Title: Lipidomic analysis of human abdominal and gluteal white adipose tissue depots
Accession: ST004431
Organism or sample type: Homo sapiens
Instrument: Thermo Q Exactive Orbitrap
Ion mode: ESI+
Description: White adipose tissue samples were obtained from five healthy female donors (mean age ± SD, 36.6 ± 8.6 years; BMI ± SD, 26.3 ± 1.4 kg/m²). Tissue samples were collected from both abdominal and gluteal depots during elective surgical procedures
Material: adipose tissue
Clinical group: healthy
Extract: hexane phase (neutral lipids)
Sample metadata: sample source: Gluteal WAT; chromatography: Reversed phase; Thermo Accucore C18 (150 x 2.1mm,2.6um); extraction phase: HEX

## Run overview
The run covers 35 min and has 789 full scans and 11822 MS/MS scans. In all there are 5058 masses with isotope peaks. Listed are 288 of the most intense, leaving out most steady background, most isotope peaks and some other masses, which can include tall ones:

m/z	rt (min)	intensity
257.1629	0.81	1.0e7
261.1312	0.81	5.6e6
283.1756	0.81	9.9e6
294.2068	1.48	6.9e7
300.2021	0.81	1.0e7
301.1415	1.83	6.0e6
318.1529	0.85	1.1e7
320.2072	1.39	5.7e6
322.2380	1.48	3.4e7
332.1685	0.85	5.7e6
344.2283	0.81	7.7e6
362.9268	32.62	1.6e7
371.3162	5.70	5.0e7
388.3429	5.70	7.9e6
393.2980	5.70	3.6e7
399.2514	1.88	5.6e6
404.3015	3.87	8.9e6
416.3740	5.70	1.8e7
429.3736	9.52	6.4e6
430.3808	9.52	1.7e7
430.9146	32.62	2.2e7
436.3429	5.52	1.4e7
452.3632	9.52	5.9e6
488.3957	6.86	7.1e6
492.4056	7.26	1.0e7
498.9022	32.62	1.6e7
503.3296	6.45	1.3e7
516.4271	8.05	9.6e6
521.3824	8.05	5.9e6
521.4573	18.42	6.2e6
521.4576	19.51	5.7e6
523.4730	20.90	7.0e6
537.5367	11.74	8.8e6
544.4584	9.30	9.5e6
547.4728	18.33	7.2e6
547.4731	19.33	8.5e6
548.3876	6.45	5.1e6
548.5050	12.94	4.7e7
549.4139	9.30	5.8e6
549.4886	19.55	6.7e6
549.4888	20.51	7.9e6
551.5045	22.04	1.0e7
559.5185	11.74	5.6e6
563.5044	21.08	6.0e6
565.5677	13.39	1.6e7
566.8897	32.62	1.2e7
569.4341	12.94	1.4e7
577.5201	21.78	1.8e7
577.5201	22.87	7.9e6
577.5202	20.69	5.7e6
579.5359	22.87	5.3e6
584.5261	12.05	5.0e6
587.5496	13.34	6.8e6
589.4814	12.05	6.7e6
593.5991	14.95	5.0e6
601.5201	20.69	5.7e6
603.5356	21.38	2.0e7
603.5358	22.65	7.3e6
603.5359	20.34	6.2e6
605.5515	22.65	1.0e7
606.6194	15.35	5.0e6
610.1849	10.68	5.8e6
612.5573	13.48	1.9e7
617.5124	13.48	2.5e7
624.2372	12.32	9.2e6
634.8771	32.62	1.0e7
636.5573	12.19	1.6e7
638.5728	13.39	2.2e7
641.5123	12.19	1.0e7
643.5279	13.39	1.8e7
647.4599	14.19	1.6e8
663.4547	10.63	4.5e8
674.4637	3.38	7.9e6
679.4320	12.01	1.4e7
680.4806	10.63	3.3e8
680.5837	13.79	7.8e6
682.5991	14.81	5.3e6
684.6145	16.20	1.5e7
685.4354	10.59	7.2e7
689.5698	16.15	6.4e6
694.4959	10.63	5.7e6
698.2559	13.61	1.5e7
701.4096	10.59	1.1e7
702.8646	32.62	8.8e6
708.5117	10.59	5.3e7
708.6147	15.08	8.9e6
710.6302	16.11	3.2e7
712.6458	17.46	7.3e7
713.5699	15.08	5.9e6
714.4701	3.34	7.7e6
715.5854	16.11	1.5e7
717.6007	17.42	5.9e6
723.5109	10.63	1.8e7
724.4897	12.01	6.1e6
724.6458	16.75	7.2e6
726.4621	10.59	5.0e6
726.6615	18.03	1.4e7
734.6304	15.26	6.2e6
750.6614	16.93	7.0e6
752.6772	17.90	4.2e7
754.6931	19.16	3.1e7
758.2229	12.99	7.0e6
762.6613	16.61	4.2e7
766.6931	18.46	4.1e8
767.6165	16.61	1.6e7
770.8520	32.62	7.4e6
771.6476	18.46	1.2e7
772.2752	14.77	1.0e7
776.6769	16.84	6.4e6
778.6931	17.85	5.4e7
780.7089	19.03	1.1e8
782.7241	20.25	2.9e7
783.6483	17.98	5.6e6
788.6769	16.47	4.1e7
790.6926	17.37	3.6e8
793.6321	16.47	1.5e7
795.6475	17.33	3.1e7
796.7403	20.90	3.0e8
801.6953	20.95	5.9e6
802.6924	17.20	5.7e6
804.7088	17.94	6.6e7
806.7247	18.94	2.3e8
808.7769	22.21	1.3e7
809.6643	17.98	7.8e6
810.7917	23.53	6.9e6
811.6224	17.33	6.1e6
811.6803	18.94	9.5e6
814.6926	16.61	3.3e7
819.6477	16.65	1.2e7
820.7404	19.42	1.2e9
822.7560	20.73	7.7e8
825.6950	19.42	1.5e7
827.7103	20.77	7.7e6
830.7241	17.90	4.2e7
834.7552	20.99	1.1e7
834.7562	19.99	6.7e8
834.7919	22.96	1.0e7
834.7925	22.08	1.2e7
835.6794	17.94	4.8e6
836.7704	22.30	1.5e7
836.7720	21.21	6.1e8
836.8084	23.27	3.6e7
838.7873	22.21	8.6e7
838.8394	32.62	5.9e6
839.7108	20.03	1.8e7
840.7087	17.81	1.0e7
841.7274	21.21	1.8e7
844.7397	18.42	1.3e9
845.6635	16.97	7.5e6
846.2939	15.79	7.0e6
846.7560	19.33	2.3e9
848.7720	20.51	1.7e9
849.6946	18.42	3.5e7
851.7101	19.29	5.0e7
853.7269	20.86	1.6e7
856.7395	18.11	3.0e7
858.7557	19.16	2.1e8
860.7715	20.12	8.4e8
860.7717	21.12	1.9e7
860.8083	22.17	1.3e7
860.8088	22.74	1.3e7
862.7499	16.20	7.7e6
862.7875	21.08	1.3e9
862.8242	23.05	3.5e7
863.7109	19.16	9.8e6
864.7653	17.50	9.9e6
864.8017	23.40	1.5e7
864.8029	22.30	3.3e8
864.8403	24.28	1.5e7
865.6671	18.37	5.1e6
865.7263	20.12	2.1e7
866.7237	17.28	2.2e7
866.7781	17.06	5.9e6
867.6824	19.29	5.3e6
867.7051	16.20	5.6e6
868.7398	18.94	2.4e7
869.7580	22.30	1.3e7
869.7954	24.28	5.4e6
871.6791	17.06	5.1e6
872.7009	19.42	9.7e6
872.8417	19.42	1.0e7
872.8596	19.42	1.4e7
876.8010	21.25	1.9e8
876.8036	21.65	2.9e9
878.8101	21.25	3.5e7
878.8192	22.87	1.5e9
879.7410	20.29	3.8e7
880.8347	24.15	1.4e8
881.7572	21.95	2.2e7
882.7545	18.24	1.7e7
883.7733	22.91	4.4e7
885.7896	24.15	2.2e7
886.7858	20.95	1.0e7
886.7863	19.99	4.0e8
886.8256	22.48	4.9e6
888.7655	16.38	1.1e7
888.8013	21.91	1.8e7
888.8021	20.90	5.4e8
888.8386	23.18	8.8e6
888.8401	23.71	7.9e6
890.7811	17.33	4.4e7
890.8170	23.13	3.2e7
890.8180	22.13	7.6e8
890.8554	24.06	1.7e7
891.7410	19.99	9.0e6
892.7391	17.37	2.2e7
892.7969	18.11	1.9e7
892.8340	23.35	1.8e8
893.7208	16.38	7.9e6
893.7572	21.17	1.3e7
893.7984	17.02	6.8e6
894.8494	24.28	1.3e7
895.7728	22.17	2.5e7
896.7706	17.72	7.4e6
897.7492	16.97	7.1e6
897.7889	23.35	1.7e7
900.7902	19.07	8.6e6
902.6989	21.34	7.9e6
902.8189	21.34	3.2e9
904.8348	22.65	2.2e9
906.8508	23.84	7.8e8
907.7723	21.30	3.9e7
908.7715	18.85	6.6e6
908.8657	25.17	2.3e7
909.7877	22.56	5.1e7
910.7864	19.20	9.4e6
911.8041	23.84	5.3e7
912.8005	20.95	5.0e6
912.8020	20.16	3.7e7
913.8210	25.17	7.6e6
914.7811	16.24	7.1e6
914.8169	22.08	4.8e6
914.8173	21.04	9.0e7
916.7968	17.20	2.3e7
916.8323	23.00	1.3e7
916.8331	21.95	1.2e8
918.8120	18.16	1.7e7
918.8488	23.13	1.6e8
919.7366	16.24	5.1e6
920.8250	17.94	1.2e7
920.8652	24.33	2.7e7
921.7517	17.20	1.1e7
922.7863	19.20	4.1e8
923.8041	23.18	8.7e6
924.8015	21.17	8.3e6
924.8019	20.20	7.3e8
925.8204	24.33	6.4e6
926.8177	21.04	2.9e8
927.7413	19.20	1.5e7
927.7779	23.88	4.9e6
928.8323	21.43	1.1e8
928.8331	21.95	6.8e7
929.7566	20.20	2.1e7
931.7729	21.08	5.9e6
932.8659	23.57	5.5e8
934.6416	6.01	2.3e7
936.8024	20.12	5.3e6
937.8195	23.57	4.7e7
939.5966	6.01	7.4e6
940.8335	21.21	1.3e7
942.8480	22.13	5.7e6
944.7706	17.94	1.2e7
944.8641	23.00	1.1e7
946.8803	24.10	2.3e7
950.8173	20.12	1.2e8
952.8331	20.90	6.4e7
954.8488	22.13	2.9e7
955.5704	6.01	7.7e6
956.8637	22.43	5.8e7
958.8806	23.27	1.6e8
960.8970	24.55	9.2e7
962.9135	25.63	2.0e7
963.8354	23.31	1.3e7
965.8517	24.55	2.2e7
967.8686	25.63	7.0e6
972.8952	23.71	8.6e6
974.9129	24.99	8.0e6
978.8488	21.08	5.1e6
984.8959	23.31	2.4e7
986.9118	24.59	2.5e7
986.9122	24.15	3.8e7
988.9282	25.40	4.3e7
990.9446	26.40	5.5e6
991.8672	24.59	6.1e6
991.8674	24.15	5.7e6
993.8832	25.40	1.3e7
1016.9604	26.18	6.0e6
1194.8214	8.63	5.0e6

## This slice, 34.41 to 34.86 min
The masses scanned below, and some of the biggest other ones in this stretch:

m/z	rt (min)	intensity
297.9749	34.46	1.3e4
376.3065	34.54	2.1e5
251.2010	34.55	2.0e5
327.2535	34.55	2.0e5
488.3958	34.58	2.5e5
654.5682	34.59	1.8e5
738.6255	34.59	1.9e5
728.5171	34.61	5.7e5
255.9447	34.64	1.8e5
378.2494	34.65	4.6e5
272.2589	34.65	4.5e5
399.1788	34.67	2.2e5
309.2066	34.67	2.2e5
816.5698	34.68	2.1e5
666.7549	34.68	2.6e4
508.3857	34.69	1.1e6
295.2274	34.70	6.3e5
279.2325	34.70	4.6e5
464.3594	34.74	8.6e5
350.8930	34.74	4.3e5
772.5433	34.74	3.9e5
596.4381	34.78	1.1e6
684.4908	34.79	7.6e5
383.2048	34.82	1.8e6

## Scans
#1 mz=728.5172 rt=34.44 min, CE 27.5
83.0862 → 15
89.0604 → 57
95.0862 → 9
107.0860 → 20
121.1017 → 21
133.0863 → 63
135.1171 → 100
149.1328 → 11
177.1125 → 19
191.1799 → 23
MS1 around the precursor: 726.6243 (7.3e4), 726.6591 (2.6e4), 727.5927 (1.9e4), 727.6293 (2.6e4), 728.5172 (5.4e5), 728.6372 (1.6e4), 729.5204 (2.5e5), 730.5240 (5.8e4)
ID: Best ion formula, uncertain: C36H74NO13+. This spectrum alone may not be enough to confirm it. Estimated probability 0.81.
Possible structures for C36H70O13 [M+NH4]+ (probability): CCCCCCCCCC(=O)OCCOCCOCCOCCOCCOCCOCCOCCOCCOCCOC(=O)CCCCC: 0.12; CCCCC(CC)C(=O)OCCOCCOCCOCCOCCOCCOCCOCCOCCOCCOC(=O)C(CC)CCCC: 0.08; CCCCCCCC(=O)OCCOCCOCCOCCOCCOCCOCCOCCOCCOCCOC(=O)C(CC)CCCC: 0.04; none of these: 0.76
Peaks: 83.0862 C6H11+; 89.0604 C4H9O2+; 95.0862 C7H11+; 107.0860 C8H11+; 133.0863 C6H13O3+; 177.1125 C8H17O4+; 191.1799 C14H23+

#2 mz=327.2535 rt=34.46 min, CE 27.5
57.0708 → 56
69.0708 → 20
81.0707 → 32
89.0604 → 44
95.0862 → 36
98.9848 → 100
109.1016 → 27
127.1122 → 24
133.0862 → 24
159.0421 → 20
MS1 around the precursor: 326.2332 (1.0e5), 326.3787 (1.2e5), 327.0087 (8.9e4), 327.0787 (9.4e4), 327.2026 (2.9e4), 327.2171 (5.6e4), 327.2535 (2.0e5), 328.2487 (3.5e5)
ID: Best ion formula, uncertain: C19H35O4+. May be an in-source fragment. Estimated probability 0.54. The spectrum may be mixed.
Peaks: 57.0708 C4H9+; 69.0708 C5H9+; 81.0707 C6H9+; 95.0862 C7H11+; 109.1016 C8H13+; 127.1122 C8H15O+

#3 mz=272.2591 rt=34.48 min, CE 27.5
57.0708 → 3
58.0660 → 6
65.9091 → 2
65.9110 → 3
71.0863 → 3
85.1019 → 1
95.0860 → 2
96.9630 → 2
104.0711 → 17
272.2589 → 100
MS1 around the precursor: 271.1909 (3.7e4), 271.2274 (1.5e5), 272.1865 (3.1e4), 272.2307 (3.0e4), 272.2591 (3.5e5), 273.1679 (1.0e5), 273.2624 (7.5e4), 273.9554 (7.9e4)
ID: Tentatively 2-(Dodecyldimethylammonio)acetate, CCCCCCCCCCCC[N+](C)(C)CC(=O)[O-] or a related isomer (C16H33NO2, [M+H]+). Estimated probability 0.67. Likely class: Carboxylic acids and derivatives.
Peaks: 57.0708 C4H9+; 58.0660 C3H8N+; 71.0863 C5H11+; 85.1019 C6H13+ (C10H21NO2 lost); 95.0860 C7H11+; 104.0711 C4H10NO2+ (C12H24 lost); 272.2589 precursor

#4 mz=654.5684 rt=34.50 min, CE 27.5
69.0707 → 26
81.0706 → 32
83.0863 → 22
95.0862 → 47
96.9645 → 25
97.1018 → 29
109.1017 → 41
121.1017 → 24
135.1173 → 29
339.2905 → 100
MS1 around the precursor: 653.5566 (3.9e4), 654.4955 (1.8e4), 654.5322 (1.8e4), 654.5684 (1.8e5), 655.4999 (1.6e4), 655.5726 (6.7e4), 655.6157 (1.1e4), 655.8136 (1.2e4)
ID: Best ion formula, uncertain: C39H76NO6+.
Peaks: 69.0707 C5H9+; 81.0706 C6H9+; 83.0863 C6H11+; 95.0862 C7H11+; 97.1018 C7H13+; 109.1017 C8H13+; 339.2905 C21H39O3+

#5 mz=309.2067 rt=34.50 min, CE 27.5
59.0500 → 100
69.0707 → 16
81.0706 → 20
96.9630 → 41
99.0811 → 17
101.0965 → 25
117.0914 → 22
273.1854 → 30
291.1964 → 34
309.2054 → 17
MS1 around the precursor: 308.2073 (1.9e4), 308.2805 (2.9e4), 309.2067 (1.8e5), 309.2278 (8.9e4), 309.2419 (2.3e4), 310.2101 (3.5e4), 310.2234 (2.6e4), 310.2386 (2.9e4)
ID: Best ion formula, uncertain: C18H29O4+. Estimated probability 0.56.
Peaks: 59.0500 C3H7O+; 69.0707 C5H9+; 81.0706 C6H9+; 99.0811 C6H11O+; 101.0965 C6H13O+; 117.0914 C6H13O2+ (C12H16O2 lost); 273.1854 C18H25O2+ (2 H2O lost); 291.1964 C18H27O3+ (H2O lost); 309.2054 precursor

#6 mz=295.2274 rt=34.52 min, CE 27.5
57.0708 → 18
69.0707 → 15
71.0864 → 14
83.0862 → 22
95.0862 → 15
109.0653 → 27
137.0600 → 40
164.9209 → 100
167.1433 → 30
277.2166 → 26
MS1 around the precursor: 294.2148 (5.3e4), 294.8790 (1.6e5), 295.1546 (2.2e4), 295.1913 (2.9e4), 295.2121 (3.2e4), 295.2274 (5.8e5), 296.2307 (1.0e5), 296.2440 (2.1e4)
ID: Ion C18H31O3+, likely [M+H]+ of C18H30O3; structure open. Estimated probability 0.77.
Peaks: 57.0708 C4H9+; 69.0707 C5H9+; 71.0864 C5H11+; 83.0862 C6H11+; 95.0862 C7H11+; 109.0653 C7H9O+ (C11H22O2 lost); 137.0600 C8H9O2+ (C10H22O lost); 167.1433 C11H19O+ (C7H12O2 lost); 277.2166 C18H29O2+ (H2O lost)

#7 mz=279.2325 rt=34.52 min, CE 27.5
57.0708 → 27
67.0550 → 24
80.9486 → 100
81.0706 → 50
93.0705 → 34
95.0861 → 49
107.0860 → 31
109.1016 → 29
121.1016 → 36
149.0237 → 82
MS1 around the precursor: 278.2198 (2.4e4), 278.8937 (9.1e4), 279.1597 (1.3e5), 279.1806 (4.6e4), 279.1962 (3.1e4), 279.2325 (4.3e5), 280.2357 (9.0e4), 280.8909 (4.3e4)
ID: Composition C18H31O2+; not identified further. Estimated probability 1.00. Likely class: Fatty Acyls.
Peaks: 57.0708 C4H9+; 67.0550 C5H7+; 81.0706 C6H9+ (C12H22O2 lost); 93.0705 C7H9+ (C11H22O2 lost); 95.0861 C7H11+ (C11H20O2 lost); 107.0860 C8H11+ (C10H20O2 lost); 109.1016 C8H13+ (C10H18O2 lost)

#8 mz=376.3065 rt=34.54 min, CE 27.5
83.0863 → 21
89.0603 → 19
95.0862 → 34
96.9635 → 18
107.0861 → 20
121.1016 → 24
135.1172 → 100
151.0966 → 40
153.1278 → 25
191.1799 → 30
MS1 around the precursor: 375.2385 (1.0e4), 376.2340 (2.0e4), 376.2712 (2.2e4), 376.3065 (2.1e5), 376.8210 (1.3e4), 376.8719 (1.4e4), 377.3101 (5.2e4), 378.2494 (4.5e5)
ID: Ion C20H42NO5+, likely [M+NH4]+ of C20H38O5; structure open. Estimated probability 0.85.
Peaks: 83.0863 C6H11+; 95.0862 C7H11+; 107.0861 C8H11+; 151.0966 C6H15O4+; 153.1278 C10H17O+; 191.1799 C14H23+

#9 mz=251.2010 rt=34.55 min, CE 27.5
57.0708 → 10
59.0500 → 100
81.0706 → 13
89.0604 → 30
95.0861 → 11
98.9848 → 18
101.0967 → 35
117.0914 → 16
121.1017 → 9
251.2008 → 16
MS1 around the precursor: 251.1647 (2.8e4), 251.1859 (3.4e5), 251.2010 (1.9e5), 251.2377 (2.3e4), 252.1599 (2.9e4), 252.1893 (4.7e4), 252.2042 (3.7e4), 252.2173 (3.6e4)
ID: Ion C16H27O2+, likely [M+H]+ of C16H26O2; structure open. Estimated probability 0.78. The spectrum may be mixed.
Peaks: 57.0708 C4H9+ (C12H18O2 lost); 59.0500 C3H7O+ (C13H20O lost); 81.0706 C6H9+ (C10H18O2 lost); 95.0861 C7H11+ (C9H16O2 lost); 101.0967 C6H13O+ (C10H14O lost); 117.0914 C6H13O2+ (C10H14 lost); 251.2008 precursor

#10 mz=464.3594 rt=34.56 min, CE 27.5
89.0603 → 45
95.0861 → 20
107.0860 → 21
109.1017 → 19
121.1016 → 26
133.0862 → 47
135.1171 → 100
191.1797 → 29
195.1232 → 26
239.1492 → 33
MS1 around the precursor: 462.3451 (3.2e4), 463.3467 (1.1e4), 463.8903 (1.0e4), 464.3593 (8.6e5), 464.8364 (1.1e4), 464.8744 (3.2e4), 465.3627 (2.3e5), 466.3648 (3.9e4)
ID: Ranked ion formulas (unconfirmed): C24H50NO7+ 0.84. If right, neutral C24H46O7, [M+NH4]+. If C24H50NO7+: assigned ions: 239.1492 C10H23O6+, 195.1232 C8H19O5+, 191.1797 C14H23+, 109.1017 C8H13+, 107.0860 C8H11+, 95.0861 C7H11+. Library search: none.

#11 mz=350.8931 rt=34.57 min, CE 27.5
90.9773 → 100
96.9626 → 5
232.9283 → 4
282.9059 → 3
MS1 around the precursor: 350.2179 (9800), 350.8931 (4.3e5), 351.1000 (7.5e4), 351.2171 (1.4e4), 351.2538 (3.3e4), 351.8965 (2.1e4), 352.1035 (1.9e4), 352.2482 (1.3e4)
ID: Likely inorganic or metal-containing ion. Estimated probability 0.80.

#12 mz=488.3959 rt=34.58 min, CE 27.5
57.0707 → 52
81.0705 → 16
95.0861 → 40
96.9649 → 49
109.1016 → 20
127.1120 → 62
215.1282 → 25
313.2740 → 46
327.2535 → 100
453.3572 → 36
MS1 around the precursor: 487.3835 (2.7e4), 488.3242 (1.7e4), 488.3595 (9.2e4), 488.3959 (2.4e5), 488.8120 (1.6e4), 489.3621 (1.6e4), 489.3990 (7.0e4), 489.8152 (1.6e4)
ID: Best ion formula, uncertain: C27H54NO6+.
Peaks: 57.0707 C4H9+; 81.0705 C6H9+; 95.0861 C7H11+; 109.1016 C8H13+; 127.1120 C8H15O+; 215.1282 C11H19O4+; 327.2535 C19H35O4+ (C8H19NO2 lost)

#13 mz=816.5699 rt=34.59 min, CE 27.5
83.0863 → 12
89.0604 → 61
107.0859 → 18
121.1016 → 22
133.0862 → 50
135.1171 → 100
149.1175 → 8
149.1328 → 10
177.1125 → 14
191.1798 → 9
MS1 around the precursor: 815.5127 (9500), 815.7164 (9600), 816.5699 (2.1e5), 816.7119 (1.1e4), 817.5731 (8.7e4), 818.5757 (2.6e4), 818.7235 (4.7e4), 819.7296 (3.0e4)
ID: Best ion formula, uncertain: C40H82NO15+. This spectrum alone may not be enough to confirm it. Estimated probability 0.83.
Possible structures for C40H78O15 [M+NH4]+ (probability): CCCCCCCC(=O)OCCOCCOCCOCCOCCOCCOCCOCCOCCOCCOCCOCCOC(=O)CCCCCCC: 0.31; CCCCCCCCCC(=O)OCCOCCOCCOCCOCCOCCOCCOCCOCCOCCOCCOCCOC(=O)CCCCC: 0.08; CCCCC(CC)C(=O)OCCOCCOCCOCCOCCOCCOCCOCCOCCOCCOCCOCCOC(=O)C(CC)CCCC: 0.08; CCCCCCCC(=O)OCCOCCOCCOCCOCCOCCOCCOCCOCCOCCOCCOCCOC(=O)C(CC)CCCC: 0.06; none of these: 0.47
Peaks: 83.0863 C6H11+; 89.0604 C4H9O2+; 107.0859 C8H11+; 133.0862 C6H13O3+; 177.1125 C8H17O4+; 191.1798 C14H23+

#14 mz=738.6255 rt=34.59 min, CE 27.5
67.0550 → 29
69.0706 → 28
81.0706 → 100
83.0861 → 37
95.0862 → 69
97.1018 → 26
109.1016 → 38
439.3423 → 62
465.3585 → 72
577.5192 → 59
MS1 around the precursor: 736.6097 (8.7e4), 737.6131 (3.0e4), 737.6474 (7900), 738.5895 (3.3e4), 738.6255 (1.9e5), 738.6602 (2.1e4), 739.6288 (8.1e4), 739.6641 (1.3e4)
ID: Best ion formula, uncertain: C44H84NO7+.
Peaks: 67.0550 C5H7+; 69.0706 C5H9+; 81.0706 C6H9+; 83.0861 C6H11+; 95.0862 C7H11+; 97.1018 C7H13+; 109.1016 C8H13+; 465.3585 C28H49O5+

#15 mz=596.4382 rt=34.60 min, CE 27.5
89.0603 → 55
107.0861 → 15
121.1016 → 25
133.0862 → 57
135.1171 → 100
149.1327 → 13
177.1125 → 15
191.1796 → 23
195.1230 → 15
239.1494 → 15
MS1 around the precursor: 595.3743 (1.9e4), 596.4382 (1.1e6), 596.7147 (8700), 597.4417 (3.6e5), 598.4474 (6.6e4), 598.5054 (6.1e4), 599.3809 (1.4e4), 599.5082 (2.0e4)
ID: Best ion formula, uncertain: C30H62NO10+. Estimated probability 0.52.
Peaks: 89.0603 C4H9O2+; 107.0861 C8H11+; 133.0862 C6H13O3+; 177.1125 C8H17O4+; 191.1796 C14H23+; 195.1230 C8H19O5+; 239.1494 C10H23O6+

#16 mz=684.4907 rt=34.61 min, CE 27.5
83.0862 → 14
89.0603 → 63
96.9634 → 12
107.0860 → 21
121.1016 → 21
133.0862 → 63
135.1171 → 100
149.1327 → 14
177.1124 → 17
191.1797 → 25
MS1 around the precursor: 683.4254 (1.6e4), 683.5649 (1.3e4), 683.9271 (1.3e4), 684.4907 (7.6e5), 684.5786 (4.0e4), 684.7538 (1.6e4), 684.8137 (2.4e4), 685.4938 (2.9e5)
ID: Ion C34H70NO12+, likely [M+NH4]+ of C34H66O12; structure open. Estimated probability 0.70.
Possible structures for C34H66O12 [M+NH4]+ (probability): CC(C)CC(C)(C#CC(C)(CC(C)C)OCCOCCOCCOCCOCCO)OCCOCCOCCOCCOCCO: 0.21; none of these: 0.79
Peaks: 83.0862 C6H11+; 89.0603 C4H9O2+; 107.0860 C8H11+; 133.0862 C6H13O3+; 177.1124 C8H17O4+; 191.1797 C14H23+

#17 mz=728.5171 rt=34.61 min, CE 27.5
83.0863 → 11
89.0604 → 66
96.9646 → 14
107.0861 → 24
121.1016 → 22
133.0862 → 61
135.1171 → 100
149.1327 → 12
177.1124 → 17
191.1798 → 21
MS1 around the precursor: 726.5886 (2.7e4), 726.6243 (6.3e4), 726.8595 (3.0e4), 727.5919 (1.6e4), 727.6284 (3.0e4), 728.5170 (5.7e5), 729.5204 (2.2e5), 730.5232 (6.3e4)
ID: Best ion formula, uncertain: C36H74NO13+. This spectrum alone may not be enough to confirm it. Estimated probability 0.81.
Possible structures for C36H70O13 [M+NH4]+ (probability): CCCCCCCCCC(=O)OCCOCCOCCOCCOCCOCCOCCOCCOCCOCCOC(=O)CCCCC: 0.12; CCCCC(CC)C(=O)OCCOCCOCCOCCOCCOCCOCCOCCOCCOCCOC(=O)C(CC)CCCC: 0.08; CCCCCCCC(=O)OCCOCCOCCOCCOCCOCCOCCOCCOCCOCCOC(=O)C(CC)CCCC: 0.04; none of these: 0.76
Peaks: 83.0863 C6H11+; 89.0604 C4H9O2+; 107.0861 C8H11+; 133.0862 C6H13O3+; 177.1124 C8H17O4+; 191.1798 C14H23+

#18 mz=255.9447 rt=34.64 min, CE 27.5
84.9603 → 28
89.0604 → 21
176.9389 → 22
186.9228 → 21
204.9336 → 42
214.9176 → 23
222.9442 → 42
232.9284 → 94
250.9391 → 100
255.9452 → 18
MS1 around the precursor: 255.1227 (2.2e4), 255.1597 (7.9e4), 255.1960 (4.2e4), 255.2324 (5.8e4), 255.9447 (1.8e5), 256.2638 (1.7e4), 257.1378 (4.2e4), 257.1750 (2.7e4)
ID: Likely inorganic or metal-containing ion. Estimated probability 0.80.

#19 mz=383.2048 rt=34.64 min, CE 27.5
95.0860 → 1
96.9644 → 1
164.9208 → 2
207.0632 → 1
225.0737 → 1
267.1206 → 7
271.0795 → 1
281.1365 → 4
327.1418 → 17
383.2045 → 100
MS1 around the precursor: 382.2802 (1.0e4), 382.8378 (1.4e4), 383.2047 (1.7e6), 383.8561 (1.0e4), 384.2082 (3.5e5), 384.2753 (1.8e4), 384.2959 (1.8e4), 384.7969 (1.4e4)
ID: Composition C18H32NaO7+; not identified further.

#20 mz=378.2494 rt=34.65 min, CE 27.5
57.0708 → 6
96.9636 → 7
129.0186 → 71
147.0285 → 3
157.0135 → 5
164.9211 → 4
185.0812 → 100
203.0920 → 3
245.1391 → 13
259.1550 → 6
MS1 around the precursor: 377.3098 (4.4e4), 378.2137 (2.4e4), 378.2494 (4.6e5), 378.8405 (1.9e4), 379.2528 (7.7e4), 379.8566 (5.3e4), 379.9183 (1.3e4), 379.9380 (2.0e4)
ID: [M+NH4]+ of C18H32O7, probably Tributyl citrate, CCCCOC(=O)CC(O)(CC(=O)OCCCC)C(=O)OCCCC. Estimated probability 0.72. Likely class: Carboxylic acids and derivatives.
Possible structures for C18H32O7 [M+NH4]+ (probability): Tributyl citrate, CCCCOC(=O)CC(O)(CC(=O)OCCCC)C(=O)OCCCC: 0.72; tris(2-methylpropyl) 2-hydroxypropane-1,2,3-tricarboxylate, CC(C)COC(=O)CC(O)(CC(=O)OCC(C)C)C(=O)OCC(C)C: 0.05; dibutyl 2-(1-butylperoxyethenyl)-2-hydroxybutanedioate, C=C(OOCCCC)C(O)(CC(=O)OCCCC)C(=O)OCCCC: 0.03; none of these: 0.20
Peaks: 57.0708 C4H9+ (*CCCC); 129.0186 C5H5O4+; 157.0135 C6H5O5+; 185.0812 C9H13O4+; 245.1391 C12H21O5+ (*C(O)(CC(=O)OCCCC)C(=O)OCCCC); 259.1550 C13H23O5+ (C5H13NO2 lost)

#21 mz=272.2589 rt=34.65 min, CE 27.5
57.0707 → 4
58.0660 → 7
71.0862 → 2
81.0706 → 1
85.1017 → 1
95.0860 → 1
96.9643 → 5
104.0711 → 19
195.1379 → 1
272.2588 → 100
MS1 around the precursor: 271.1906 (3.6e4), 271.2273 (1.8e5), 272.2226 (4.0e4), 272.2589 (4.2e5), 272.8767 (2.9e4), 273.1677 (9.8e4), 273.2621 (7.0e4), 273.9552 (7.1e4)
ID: Tentatively 2-(Dodecyldimethylammonio)acetate, CCCCCCCCCCCC[N+](C)(C)CC(=O)[O-] or a related isomer (C16H33NO2, [M+H]+). Estimated probability 0.68. Likely class: Carboxylic acids and derivatives.
Peaks: 57.0707 C4H9+; 58.0660 C3H8N+; 71.0862 C5H11+; 81.0706 C6H9+; 85.1017 C6H13+ (C10H21NO2 lost); 95.0860 C7H11+; 104.0711 C4H10NO2+ (C12H24 lost); 272.2588 precursor

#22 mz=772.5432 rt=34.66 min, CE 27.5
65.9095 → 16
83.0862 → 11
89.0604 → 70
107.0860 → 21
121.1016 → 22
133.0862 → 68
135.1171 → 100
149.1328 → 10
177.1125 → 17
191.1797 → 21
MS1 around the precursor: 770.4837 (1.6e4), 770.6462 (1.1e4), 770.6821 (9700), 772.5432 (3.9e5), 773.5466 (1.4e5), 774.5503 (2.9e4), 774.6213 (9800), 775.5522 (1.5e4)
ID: Best ion formula, uncertain: C38H78NO14+. This spectrum alone may not be enough to confirm it. Estimated probability 0.80.
Peaks: 83.0862 C6H11+; 89.0604 C4H9O2+; 107.0860 C8H11+; 133.0862 C6H13O3+; 177.1125 C8H17O4+; 191.1797 C14H23+

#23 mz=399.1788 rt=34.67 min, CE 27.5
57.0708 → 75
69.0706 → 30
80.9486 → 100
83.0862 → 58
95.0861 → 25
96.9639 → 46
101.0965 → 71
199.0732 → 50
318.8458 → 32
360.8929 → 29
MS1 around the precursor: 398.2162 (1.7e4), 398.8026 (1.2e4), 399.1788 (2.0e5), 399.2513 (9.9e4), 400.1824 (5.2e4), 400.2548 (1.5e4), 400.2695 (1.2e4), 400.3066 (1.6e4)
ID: Composition C18H32KO7+; not identified further. Estimated probability 0.97. Likely class: Carboxylic acids and derivatives. Another ion of the same compound would help confirm this.
Peaks: 57.0708 C4H9+; 69.0706 C5H9+; 83.0862 C6H11+; 95.0861 C7H11+; 101.0965 C6H13O+; 199.0732 C8H16KO3+

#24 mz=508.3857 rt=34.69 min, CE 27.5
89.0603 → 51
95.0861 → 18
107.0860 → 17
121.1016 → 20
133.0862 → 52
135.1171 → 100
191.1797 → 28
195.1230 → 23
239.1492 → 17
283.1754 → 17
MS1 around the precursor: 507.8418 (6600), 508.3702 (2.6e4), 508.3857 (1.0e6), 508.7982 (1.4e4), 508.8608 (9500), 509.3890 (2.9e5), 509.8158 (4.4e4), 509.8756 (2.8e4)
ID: Ion C26H54NO8+, likely [M+NH4]+ of C26H50O8; structure open. Estimated probability 0.78.
Peaks: 89.0603 C4H9O2+; 95.0861 C7H11+; 107.0860 C8H11+; 133.0862 C6H13O3+; 191.1797 C14H23+; 195.1230 C8H19O5+; 239.1492 C10H23O6+

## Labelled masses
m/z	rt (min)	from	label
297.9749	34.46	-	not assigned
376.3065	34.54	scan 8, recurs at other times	probably C20H38O5 [M+NH4]+ (perhaps background, or a peak's tail)
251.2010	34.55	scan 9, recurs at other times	probably C16H26O2 [M+H]+ (the spectrum may be mixed) (perhaps background, or a peak's tail)
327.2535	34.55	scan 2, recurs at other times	tentatively C19H35O4+ (the spectrum may be mixed) (perhaps background, or a peak's tail)
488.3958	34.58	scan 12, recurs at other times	tentatively C27H54NO6+ (perhaps background, or a peak's tail)
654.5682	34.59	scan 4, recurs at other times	tentatively C39H76NO6+ (perhaps background, or a peak's tail)
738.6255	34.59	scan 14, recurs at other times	tentatively C44H84NO7+ (perhaps background, or a peak's tail)
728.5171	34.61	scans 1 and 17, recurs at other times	tentatively C36H74NO13+ (perhaps background, or a peak's tail)
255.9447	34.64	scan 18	probably an inorganic or metal-containing ion
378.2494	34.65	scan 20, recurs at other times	likely Tributyl citrate, C18H32O7 [M+NH4]+, usually a lab contaminant (perhaps background, or a peak's tail)
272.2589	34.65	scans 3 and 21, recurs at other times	tentatively 2-(Dodecyldimethylammonio)acetate or an isomer, C16H33NO2 [M+H]+, usually a lab contaminant (perhaps background, or a peak's tail)
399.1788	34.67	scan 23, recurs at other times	probably C18H32KO7+ (perhaps background, or a peak's tail)
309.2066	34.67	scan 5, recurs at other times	tentatively C18H29O4+ (perhaps background, or a peak's tail)
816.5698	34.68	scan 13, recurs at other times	tentatively C40H82NO15+ (perhaps background, or a peak's tail)
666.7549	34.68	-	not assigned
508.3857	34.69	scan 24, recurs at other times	probably C26H50O8 [M+NH4]+ (perhaps background, or a peak's tail)
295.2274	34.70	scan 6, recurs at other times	probably C18H30O3 [M+H]+ (perhaps background, or a peak's tail)
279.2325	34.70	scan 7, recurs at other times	C18H31O2+ (perhaps background, or a peak's tail)
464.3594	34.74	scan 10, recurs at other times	not assigned (perhaps background, or a peak's tail)
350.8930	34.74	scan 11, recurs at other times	probably an inorganic or metal-containing ion (perhaps background, or a peak's tail)
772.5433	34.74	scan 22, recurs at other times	tentatively C38H78NO14+ (perhaps background, or a peak's tail)
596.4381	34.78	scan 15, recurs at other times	tentatively C30H62NO10+ (perhaps background, or a peak's tail)
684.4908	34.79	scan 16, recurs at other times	probably C34H66O12 [M+NH4]+ (perhaps background, or a peak's tail)
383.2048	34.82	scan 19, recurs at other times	probably C18H32NaO7+ (perhaps background, or a peak's tail)